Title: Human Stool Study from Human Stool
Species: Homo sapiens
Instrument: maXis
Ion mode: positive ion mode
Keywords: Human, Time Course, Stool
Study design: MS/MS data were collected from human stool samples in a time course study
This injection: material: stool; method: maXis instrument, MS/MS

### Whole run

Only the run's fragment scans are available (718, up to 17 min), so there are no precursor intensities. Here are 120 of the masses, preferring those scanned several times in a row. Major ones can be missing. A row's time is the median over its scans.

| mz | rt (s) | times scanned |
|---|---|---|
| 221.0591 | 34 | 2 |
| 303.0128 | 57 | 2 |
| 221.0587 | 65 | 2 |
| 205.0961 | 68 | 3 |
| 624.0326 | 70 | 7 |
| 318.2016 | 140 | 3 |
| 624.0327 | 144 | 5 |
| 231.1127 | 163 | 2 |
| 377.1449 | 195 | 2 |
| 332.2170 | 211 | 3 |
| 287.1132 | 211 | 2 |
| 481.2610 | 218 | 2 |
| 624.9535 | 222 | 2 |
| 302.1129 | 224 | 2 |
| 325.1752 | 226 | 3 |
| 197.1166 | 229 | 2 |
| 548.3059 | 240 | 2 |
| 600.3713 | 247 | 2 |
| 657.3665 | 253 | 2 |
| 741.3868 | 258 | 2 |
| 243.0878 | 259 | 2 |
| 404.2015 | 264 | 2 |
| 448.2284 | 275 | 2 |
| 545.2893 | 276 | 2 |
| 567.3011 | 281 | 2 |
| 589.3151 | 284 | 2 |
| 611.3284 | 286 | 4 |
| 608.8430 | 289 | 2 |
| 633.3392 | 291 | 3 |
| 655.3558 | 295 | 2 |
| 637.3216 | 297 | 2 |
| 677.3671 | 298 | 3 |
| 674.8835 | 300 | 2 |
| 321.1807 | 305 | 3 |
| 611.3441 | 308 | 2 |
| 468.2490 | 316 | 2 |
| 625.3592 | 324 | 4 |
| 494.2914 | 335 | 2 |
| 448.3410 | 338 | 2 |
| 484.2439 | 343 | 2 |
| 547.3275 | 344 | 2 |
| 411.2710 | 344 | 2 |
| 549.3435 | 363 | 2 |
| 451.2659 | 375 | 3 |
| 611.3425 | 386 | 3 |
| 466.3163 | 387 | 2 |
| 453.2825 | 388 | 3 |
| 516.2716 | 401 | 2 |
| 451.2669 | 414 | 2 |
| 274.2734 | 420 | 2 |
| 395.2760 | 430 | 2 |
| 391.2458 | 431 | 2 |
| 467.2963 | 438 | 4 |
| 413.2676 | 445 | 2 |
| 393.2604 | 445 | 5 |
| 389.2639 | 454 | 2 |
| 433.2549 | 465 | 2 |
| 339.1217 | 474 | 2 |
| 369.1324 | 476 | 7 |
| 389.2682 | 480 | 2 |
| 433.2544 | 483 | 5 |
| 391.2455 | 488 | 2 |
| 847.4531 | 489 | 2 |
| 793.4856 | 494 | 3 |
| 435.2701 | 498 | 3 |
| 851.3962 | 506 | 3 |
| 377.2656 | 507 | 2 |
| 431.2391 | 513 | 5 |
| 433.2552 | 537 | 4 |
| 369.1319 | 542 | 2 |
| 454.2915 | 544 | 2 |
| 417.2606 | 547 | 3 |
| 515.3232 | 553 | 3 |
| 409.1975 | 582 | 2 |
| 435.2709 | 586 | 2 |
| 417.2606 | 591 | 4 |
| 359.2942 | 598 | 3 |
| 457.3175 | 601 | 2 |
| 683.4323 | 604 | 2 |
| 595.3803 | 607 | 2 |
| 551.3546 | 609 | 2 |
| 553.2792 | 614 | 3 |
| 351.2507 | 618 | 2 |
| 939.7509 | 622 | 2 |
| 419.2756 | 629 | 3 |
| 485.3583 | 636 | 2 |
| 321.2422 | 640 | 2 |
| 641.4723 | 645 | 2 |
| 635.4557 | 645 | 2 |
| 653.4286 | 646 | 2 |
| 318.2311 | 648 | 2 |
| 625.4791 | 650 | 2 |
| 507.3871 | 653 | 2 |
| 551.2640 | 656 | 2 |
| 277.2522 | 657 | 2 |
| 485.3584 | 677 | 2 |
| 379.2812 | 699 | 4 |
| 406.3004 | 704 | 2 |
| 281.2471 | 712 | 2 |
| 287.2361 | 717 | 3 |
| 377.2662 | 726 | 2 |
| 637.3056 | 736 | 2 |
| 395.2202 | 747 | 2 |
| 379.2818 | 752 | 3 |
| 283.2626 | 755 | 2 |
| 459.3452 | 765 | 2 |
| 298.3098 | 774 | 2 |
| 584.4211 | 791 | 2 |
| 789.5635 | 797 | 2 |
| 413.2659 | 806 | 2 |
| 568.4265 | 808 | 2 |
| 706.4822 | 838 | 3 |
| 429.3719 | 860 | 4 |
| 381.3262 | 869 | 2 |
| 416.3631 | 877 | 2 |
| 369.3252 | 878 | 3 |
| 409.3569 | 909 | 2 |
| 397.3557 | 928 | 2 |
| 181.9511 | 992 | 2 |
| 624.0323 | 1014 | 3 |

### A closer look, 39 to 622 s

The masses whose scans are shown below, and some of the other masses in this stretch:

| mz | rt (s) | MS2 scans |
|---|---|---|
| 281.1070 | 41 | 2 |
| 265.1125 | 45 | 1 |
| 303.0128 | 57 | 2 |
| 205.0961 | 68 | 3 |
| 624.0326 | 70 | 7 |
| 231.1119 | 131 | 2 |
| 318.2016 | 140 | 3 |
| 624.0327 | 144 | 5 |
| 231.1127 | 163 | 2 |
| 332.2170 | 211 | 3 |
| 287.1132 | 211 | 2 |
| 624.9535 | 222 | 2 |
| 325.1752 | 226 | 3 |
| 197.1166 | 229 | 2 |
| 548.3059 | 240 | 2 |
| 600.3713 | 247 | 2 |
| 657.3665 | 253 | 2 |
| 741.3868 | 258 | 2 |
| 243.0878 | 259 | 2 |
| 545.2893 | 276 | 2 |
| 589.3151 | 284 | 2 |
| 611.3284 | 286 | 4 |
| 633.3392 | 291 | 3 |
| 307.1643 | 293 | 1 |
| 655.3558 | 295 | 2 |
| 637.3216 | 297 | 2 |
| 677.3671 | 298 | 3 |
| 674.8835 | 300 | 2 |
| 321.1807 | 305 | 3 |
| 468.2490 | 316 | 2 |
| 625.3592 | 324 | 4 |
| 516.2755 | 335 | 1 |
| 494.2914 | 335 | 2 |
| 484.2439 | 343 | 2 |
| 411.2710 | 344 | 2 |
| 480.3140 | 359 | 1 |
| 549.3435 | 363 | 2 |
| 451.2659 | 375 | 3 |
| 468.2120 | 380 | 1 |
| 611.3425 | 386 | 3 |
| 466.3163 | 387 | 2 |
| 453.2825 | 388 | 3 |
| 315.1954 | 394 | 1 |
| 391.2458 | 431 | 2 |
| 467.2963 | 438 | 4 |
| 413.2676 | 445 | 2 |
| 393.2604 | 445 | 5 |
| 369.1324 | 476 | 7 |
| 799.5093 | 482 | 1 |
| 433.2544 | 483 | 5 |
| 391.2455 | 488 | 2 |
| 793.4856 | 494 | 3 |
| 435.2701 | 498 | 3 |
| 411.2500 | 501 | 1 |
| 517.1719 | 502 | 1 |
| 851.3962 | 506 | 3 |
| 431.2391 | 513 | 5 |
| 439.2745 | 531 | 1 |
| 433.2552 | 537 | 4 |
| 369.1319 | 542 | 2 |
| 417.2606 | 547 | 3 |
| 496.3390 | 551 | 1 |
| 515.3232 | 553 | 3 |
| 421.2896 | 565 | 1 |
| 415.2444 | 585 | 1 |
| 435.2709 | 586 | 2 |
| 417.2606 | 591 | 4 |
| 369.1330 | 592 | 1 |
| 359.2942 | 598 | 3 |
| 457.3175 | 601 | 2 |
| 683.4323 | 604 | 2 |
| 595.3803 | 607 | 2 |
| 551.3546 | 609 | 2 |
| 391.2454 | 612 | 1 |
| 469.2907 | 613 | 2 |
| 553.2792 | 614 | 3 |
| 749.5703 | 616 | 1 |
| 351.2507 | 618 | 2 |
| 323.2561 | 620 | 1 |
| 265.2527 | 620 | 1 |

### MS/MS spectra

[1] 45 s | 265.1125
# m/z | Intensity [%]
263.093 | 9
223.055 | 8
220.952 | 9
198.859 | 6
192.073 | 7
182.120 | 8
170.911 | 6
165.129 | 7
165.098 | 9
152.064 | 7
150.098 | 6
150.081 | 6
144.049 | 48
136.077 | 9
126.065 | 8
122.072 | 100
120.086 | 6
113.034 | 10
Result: Tentative composition C12H17N4OS+. Likely class: Diazines.
Annotated peaks:
- 122.072 C6H8N3+
- 126.065 C5H8N3O+
- 136.077 C8H10NO+
- 144.049 C6H10NOS+

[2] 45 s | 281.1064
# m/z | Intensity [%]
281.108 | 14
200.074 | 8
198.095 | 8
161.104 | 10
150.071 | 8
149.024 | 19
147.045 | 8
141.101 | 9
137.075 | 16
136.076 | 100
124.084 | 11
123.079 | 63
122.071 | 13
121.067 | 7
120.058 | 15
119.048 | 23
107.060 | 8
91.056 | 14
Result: Formula candidates: C12H17N4O2S+, score 0.19.

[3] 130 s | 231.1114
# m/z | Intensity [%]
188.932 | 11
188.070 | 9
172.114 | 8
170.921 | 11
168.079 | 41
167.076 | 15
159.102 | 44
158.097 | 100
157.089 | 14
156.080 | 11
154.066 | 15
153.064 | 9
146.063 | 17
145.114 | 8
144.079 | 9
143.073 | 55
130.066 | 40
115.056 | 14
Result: The ion is C13H15N2O2+.
Annotated peaks:
- 130.066 C9H8N+
- 153.064 C7H9N2O2+ (loss of C6H6)
- 154.066 C11H8N+ (loss of C2H7NO2)
- 156.080 C11H10N+ (loss of C2H5NO2)
- 158.097 C11H12N+ (loss of C2H3NO2)
- 168.079 C12H10N+ (loss of CH5NO2)
- 172.114 C12H14N+ (loss of CHNO2)
- 188.070 C11H10NO2+ (loss of C2H5N)
Possible structures for C13H14N2O2 [M+H]+ (probability):
- Tetrahydroharman-3-carboxylic acid, CC1NC(C(=O)O)Cc2c1[nH]c1ccccc21 (34%)
- not listed (66%)

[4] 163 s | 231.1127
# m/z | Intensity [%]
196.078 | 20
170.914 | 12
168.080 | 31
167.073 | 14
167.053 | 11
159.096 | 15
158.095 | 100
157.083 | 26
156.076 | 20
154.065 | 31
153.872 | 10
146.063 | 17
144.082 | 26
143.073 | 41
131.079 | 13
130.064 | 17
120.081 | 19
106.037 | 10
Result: The ion is C13H15N2O2+.
Annotated peaks:
- 120.081 C8H10N+
- 130.064 C9H8N+
- 144.082 C10H10N+ (loss of C3H5NO2)
- 154.065 C11H8N+ (loss of C2H7NO2)
- 158.095 C11H12N+ (loss of C2H3NO2)
- 168.080 C12H10N+ (loss of CH5NO2)
Possible structures for C13H14N2O2 [M+H]+ (probability):
- Tetrahydroharman-3-carboxylic acid, CC1NC(C(=O)O)Cc2c1[nH]c1ccccc21 (21%)
- not listed (79%)

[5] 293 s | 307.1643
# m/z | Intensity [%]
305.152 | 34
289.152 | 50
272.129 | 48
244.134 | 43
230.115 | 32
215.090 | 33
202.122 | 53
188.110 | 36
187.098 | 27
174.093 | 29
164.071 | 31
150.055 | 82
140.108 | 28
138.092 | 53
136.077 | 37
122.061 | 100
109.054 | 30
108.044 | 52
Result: The ion is C16H23N2O4+.
Annotated peaks:
- 108.044 C6H6NO+
- 122.061 C7H8NO+
- 136.077 C8H10NO+
- 138.092 C8H12NO+
- 140.108 C8H14NO+
- 150.055 C8H8NO2+
- 164.071 C9H10NO2+
- 174.093 C11H12NO+
- 202.122 C13H16NO+
- 230.115 C14H16NO2+ (loss of C2H7NO2)
- 244.134 C15H18NO2+ (loss of CH5NO2)
- 272.129 C16H18NO3+ (loss of H2O + NH3)
- 289.152 C16H21N2O3+ (loss of H2O)

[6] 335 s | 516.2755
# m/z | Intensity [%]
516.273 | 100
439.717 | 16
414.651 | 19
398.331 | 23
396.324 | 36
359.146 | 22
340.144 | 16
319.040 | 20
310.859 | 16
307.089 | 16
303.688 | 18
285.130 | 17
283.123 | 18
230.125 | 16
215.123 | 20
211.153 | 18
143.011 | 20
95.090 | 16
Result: Ion C27H43NNaO5S+, likely [M+Na]+ of C27H43NO5S; structure open. This ion alone may not settle the call.
Annotated peaks:
- 143.011 C7H4NaO2+
- 211.153 C13H23S+
- 215.123 C9H20NaO4+
- 396.324 C25H43NNaO+
- 516.273 C27H43NNaO5S+ (precursor)

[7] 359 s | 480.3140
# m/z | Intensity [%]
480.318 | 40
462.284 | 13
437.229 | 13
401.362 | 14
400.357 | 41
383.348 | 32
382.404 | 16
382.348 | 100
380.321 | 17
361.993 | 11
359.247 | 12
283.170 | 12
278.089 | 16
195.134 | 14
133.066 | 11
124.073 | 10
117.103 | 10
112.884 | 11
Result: Tentative composition C27H46NO4S+.
Annotated peaks:
- 133.066 C9H9O+
- 283.170 C16H27O2S+
- 382.348 C27H44N+ (loss of H2O4S)
- 400.357 C27H46NO+ (loss of SO3)
- 480.318 C27H46NO4S+ (precursor)

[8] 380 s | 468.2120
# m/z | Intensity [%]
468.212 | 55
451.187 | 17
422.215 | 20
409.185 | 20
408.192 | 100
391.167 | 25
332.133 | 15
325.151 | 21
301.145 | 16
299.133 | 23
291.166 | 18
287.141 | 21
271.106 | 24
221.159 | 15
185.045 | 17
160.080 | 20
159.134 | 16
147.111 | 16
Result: Neutral losses: NH3 to 451.187, C2H4O2 to 408.192.

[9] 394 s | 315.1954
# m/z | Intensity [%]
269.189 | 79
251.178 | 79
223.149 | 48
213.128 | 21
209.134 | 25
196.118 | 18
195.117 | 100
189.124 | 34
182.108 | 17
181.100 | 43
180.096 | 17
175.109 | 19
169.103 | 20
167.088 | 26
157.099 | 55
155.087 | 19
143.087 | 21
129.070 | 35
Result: The ion is C20H27O3+.
Annotated peaks:
- 129.070 C10H9+
- 143.087 C11H11+
- 155.087 C12H11+
- 157.099 C12H13+
- 169.103 C13H13+
- 181.100 C14H13+
- 195.117 C15H15+
- 209.134 C16H17+
- 213.128 C15H17O+
- 223.149 C17H19+ (loss of C3H8O3)
- 251.178 C19H23+ (loss of CH2O2 + H2O)
- 269.189 C19H25O+ (loss of CH2O2)

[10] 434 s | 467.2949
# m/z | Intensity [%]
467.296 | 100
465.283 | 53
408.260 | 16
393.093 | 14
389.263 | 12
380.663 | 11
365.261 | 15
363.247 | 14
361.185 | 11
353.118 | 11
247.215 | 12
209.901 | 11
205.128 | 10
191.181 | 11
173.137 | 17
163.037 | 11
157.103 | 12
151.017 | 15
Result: No annotation.

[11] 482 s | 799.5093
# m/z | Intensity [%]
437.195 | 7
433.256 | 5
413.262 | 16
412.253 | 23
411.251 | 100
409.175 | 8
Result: The ion is C48H72NaO8+. Likely class: Steroids and steroid derivatives.
Annotated peaks:
- 413.262 C24H38NaO4+

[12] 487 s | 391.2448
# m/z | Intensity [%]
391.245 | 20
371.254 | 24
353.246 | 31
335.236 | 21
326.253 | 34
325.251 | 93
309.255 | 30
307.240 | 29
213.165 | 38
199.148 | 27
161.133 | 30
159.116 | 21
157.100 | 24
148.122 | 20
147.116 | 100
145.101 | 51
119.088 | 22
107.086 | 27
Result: Fragments with one fitting formula: 107.086 C8H11+.

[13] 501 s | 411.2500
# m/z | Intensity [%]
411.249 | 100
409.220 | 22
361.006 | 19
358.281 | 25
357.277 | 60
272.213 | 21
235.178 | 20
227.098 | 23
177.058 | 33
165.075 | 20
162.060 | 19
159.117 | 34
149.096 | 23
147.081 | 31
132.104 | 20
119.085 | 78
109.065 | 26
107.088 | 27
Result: The ion is C24H36NaO4+. This ion alone may not settle the call. Some main peaks are unassigned, so the spectrum may be mixed.

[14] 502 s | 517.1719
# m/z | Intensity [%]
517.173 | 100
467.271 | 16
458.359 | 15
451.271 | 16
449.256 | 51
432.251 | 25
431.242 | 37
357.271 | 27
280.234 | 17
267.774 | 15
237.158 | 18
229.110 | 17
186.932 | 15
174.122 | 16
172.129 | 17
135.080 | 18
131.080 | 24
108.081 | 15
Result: Fragments with one fitting formula: 131.080 C5H11N2O2+, 108.081 C7H10N+.

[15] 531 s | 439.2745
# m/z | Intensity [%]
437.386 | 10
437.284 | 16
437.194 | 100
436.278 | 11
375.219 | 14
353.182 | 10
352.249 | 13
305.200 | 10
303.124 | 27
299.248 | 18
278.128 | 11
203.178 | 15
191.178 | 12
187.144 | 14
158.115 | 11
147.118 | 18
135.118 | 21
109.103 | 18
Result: Tentative composition C21H40N2NaO6+. This ion alone may not settle the call. Some main peaks are unassigned, so the spectrum may be mixed.

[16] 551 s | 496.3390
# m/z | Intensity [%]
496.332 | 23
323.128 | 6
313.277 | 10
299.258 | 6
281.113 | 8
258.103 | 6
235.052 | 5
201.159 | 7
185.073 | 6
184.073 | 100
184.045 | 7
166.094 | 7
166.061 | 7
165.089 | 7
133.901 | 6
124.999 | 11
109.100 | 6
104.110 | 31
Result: The ion is C24H51NO7P+. Likely class: Glycerophospholipids.
Annotated peaks:
- 109.100 C8H13+
- 124.999 C2H6O4P+
- 165.089 C10H13O2+
- 166.061 C5H13NO3P+
- 184.073 C5H15NO4P+
- 281.113 C11H22O6P+
- 299.258 C18H35O3+

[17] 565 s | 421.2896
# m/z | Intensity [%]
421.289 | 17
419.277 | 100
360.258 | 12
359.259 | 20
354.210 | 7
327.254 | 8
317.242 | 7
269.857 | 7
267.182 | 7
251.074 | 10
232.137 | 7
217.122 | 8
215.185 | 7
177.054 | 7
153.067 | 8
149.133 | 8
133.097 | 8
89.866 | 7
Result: Fragments with one fitting formula: 149.133 C11H17+.

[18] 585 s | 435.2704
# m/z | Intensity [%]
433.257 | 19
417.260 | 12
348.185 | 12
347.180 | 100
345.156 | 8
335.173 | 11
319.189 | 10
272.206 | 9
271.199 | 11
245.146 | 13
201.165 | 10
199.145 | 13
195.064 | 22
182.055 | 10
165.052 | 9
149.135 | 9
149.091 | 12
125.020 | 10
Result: Neutral losses: H2O to 417.260. Formula candidates: C20H39N2O8+, score 0.36.

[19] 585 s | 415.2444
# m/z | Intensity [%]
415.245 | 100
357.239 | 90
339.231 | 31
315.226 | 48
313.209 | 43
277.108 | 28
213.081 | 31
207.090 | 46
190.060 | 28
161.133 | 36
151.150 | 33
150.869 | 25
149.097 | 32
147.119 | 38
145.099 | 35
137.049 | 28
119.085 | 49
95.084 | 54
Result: Fragments with one fitting formula: 151.150 C11H19+.

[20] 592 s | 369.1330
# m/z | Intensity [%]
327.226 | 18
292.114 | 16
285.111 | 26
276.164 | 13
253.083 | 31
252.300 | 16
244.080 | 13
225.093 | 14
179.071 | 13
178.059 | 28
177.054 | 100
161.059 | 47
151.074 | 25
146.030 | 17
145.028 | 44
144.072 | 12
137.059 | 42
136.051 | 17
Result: Ion C21H21O6+, likely [M+H]+ of C21H20O6; structure open.
Annotated peaks:
- 137.059 C8H9O2+
- 145.028 C9H5O2+
- 151.074 C9H11O2+
- 161.059 C10H9O2+
- 177.054 C10H9O3+
- 179.071 C10H11O3+
- 225.093 C15H13O2+
- 253.083 C16H13O3+
- 285.111 C17H17O4+ (loss of C4H4O2)
Possible structures for C21H20O6 [M+H]+ (probability):
- COc1ccc(C=CC(=O)CC(=O)C=Cc2ccc(O)c(OC)c2)cc1O (14%)
- COc1cc(C=CC(=O)CC(=O)C=Cc2ccc(O)c(CO)c2)ccc1O (6%)
- 1,7-bis(3-hydroxy-4-methoxyphenyl)hepta-1,6-diene-3,5-dione, COc1ccc(C=CC(=O)CC(=O)C=Cc2ccc(OC)c(O)c2)cc1O (5%)
- curcumin, COc1cc(C=CC(=O)CC(=O)C=Cc2ccc(O)c(OC)c2)ccc1O (5%)
- COc1ccc(C=CC(=O)CC(=O)C=Cc2cccc(O)c2OC)cc1O (4%)
- not listed (66%)

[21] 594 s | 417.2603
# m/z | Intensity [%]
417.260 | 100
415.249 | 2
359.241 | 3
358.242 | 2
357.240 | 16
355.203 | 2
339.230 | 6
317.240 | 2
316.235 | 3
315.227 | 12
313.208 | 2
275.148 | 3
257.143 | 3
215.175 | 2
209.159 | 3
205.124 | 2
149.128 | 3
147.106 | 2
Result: Tentative composition C23H38NaO5+. A better scan would help confirm this.

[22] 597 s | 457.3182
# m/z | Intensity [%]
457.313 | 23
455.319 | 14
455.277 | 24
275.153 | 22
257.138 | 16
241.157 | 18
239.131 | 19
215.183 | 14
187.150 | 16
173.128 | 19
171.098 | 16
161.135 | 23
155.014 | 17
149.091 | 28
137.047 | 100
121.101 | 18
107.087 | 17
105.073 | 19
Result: Fragments with one fitting formula: 107.087 C8H11+.

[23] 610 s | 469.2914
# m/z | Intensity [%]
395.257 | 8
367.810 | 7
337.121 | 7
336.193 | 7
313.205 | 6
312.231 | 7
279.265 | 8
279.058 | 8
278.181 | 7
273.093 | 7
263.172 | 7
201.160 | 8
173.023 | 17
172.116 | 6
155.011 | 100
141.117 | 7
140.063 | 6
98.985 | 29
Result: Tentatively the lipid LPG O-16:1 (C22H45O8P, [M+H]+). A better scan would help confirm this.
Annotated peaks:
- 98.985 H4O4P+
- 279.265 C19H35O+
- 395.257 C19H40O6P+ (loss of C3H6O2)

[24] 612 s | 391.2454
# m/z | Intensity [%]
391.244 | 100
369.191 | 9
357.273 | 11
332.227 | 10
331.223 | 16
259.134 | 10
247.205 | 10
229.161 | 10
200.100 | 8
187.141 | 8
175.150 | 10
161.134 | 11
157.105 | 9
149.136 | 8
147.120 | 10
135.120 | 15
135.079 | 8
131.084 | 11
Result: Tentative composition C21H36NaO5+. A better scan would help confirm this.

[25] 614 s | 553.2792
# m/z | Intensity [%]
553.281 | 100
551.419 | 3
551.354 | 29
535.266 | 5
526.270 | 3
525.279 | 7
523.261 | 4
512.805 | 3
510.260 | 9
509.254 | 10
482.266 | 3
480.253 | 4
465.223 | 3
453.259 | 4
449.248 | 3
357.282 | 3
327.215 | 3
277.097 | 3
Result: Neutral losses: H2O to 535.266, CO to 525.279.

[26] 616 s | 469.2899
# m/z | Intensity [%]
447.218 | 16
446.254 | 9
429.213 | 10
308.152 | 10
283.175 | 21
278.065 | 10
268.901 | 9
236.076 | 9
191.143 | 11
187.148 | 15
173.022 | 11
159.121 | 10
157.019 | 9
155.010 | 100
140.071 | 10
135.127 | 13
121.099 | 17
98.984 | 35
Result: Tentative composition C22H46O8P+. A better scan would help confirm this.
Annotated peaks:
- 98.984 H4O4P+
- 155.010 C3H8O5P+
- 187.148 C14H19+
- 191.143 C13H19O+

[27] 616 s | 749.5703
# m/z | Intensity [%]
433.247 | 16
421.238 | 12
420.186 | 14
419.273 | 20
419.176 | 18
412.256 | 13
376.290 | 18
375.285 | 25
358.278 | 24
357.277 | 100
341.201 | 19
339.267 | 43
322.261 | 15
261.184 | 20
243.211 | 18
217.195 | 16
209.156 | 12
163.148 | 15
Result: Tentative composition C48H77O6+.
Annotated peaks:
- 163.148 C12H19+
- 209.156 C13H21O2+
- 217.195 C16H25+
- 243.211 C18H27+
- 261.184 C17H25O2+
- 339.267 C24H35O+
- 357.277 C24H37O2+
- 375.285 C24H39O3+
- 421.238 C27H33O4+

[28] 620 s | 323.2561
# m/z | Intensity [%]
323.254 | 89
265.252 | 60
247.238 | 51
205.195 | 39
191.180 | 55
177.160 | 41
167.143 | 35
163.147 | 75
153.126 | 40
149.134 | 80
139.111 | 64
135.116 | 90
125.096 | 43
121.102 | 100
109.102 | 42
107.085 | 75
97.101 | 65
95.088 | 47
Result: Tentative composition C18H36NaO3+.
Annotated peaks:
- 97.101 C7H13+
- 109.102 C8H13+
- 121.102 C9H13+
- 125.096 C8H13O+
- 135.116 C10H15+
- 149.134 C11H17+
- 167.143 C11H19O+
- 323.254 C18H36NaO3+ (precursor)
Possible structures for C18H36O3 [M+Na]+ (probability):
- 18-hydroxyoctadecanoic acid, O=C(O)CCCCCCCCCCCCCCCCCO (24%)
- 10(S)-Hydroxyoctadecanoic acid, CCCCCCCCC(O)CCCCCCCCC(=O)O (11%)
- 9-hydroxy-octadecanoate, CCCCCCCCCC(O)CCCCCCCC(=O)O (4%)
- 11-Hydroxystearic acid, CCCCCCCC(O)CCCCCCCCCC(=O)O (4%)
- not listed (57%)

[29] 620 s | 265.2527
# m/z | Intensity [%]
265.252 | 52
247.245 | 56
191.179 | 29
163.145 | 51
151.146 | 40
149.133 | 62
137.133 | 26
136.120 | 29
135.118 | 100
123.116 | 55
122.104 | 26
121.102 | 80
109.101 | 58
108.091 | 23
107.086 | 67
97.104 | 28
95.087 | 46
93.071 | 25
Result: Tentative composition C18H33O+.

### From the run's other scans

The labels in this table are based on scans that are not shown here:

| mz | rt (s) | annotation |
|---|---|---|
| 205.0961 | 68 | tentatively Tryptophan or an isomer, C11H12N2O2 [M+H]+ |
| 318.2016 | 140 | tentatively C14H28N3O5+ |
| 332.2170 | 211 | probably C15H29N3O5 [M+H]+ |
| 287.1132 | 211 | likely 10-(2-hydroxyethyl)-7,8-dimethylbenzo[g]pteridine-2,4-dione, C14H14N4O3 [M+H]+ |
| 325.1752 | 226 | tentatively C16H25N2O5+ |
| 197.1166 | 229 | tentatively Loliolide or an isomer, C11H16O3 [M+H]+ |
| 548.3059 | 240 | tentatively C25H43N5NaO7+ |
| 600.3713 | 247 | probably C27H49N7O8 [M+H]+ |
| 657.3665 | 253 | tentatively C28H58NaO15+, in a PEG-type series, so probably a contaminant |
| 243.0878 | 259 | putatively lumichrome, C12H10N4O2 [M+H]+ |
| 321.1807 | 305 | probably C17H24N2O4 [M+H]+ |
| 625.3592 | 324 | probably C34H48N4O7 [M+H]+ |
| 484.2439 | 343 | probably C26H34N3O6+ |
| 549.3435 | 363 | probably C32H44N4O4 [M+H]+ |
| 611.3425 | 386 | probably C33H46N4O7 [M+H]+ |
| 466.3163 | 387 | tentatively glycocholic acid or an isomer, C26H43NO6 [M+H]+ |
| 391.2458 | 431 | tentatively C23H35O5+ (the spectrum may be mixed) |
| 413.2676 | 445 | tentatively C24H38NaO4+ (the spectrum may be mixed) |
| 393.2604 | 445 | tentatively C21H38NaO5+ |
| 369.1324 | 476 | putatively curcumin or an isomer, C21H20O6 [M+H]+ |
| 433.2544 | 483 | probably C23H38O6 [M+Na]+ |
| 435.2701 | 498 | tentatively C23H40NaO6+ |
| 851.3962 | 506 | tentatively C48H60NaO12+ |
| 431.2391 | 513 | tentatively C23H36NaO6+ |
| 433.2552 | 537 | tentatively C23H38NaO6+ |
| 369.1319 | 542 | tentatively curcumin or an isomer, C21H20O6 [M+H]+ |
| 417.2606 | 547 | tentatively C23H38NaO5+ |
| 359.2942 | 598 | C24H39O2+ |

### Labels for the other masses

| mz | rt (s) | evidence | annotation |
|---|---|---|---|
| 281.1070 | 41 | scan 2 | no label |
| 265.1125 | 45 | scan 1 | tentatively C12H17N4OS+ |
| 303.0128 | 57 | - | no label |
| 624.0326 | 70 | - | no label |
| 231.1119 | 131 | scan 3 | C13H15N2O2+ |
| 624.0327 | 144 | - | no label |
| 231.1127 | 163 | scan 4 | C13H15N2O2+ |
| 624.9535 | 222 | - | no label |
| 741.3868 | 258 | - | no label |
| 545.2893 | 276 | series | likely a PEG-type polymer or detergent, one of a series with steps of C2H4O |
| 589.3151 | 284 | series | likely a PEG-type polymer or detergent, one of a series with steps of C2H4O |
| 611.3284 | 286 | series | likely a PEG-type polymer or detergent, one of a series with steps of C2H4O |
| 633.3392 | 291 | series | likely a PEG-type polymer or detergent, one of a series with steps of C2H4O |
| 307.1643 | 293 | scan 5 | C16H23N2O4+ |
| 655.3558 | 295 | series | likely a PEG-type polymer or detergent, one of a series with steps of C2H4O |
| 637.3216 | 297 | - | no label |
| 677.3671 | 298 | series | likely a PEG-type polymer or detergent, one of a series with steps of C2H4O |
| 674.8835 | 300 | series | likely a PEG-type polymer or detergent, one of a series with steps of C2H4O |
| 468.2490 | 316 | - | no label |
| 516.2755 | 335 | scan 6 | probably C27H43NO5S [M+Na]+ |
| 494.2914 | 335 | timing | probably [M+H]+ of the molecule that gives 516.2755 (C27H43NO5S) |
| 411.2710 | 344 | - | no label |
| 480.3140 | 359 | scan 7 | tentatively C27H46NO4S+ |
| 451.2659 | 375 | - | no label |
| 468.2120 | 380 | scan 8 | no label |
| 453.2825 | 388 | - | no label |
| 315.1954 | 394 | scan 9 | C20H27O3+ |
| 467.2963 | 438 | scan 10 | no label |
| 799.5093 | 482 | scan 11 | C48H72NaO8+ |
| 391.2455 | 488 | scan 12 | no label |
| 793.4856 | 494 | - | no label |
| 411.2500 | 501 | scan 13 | probably C24H36NaO4+ (the spectrum may be mixed) |
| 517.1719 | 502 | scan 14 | no label |
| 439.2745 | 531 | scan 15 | tentatively C21H40N2NaO6+ (the spectrum may be mixed) |
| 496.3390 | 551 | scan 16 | C24H51NO7P+ |
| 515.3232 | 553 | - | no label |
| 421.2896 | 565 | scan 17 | no label |
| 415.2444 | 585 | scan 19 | no label |
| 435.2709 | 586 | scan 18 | no label |
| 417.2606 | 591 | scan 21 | tentatively C23H38NaO5+ |
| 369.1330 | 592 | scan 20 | probably C21H20O6 [M+H]+ |
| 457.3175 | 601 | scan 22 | no label |
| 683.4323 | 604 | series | likely a PEG-type polymer or detergent, one of a series with steps of C2H4O |
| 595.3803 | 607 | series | likely a PEG-type polymer or detergent, one of a series with steps of C2H4O |
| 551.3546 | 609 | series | likely a PEG-type polymer or detergent, one of a series with steps of C2H4O |
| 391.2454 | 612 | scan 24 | tentatively C21H36NaO5+ |
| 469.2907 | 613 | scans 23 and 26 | tentatively LPG O-16:1, C22H45O8P [M+H]+ |
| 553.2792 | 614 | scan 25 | no label |
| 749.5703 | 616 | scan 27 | tentatively C48H77O6+ |
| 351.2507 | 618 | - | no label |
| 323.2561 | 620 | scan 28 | tentatively C18H36NaO3+ |
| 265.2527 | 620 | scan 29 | tentatively C18H33O+ |

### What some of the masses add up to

- At 335 s, 2 masses probably come from one molecule, C27H43NO5S: 516.2755 [M+Na]+ and 494.2914 [M+H]+.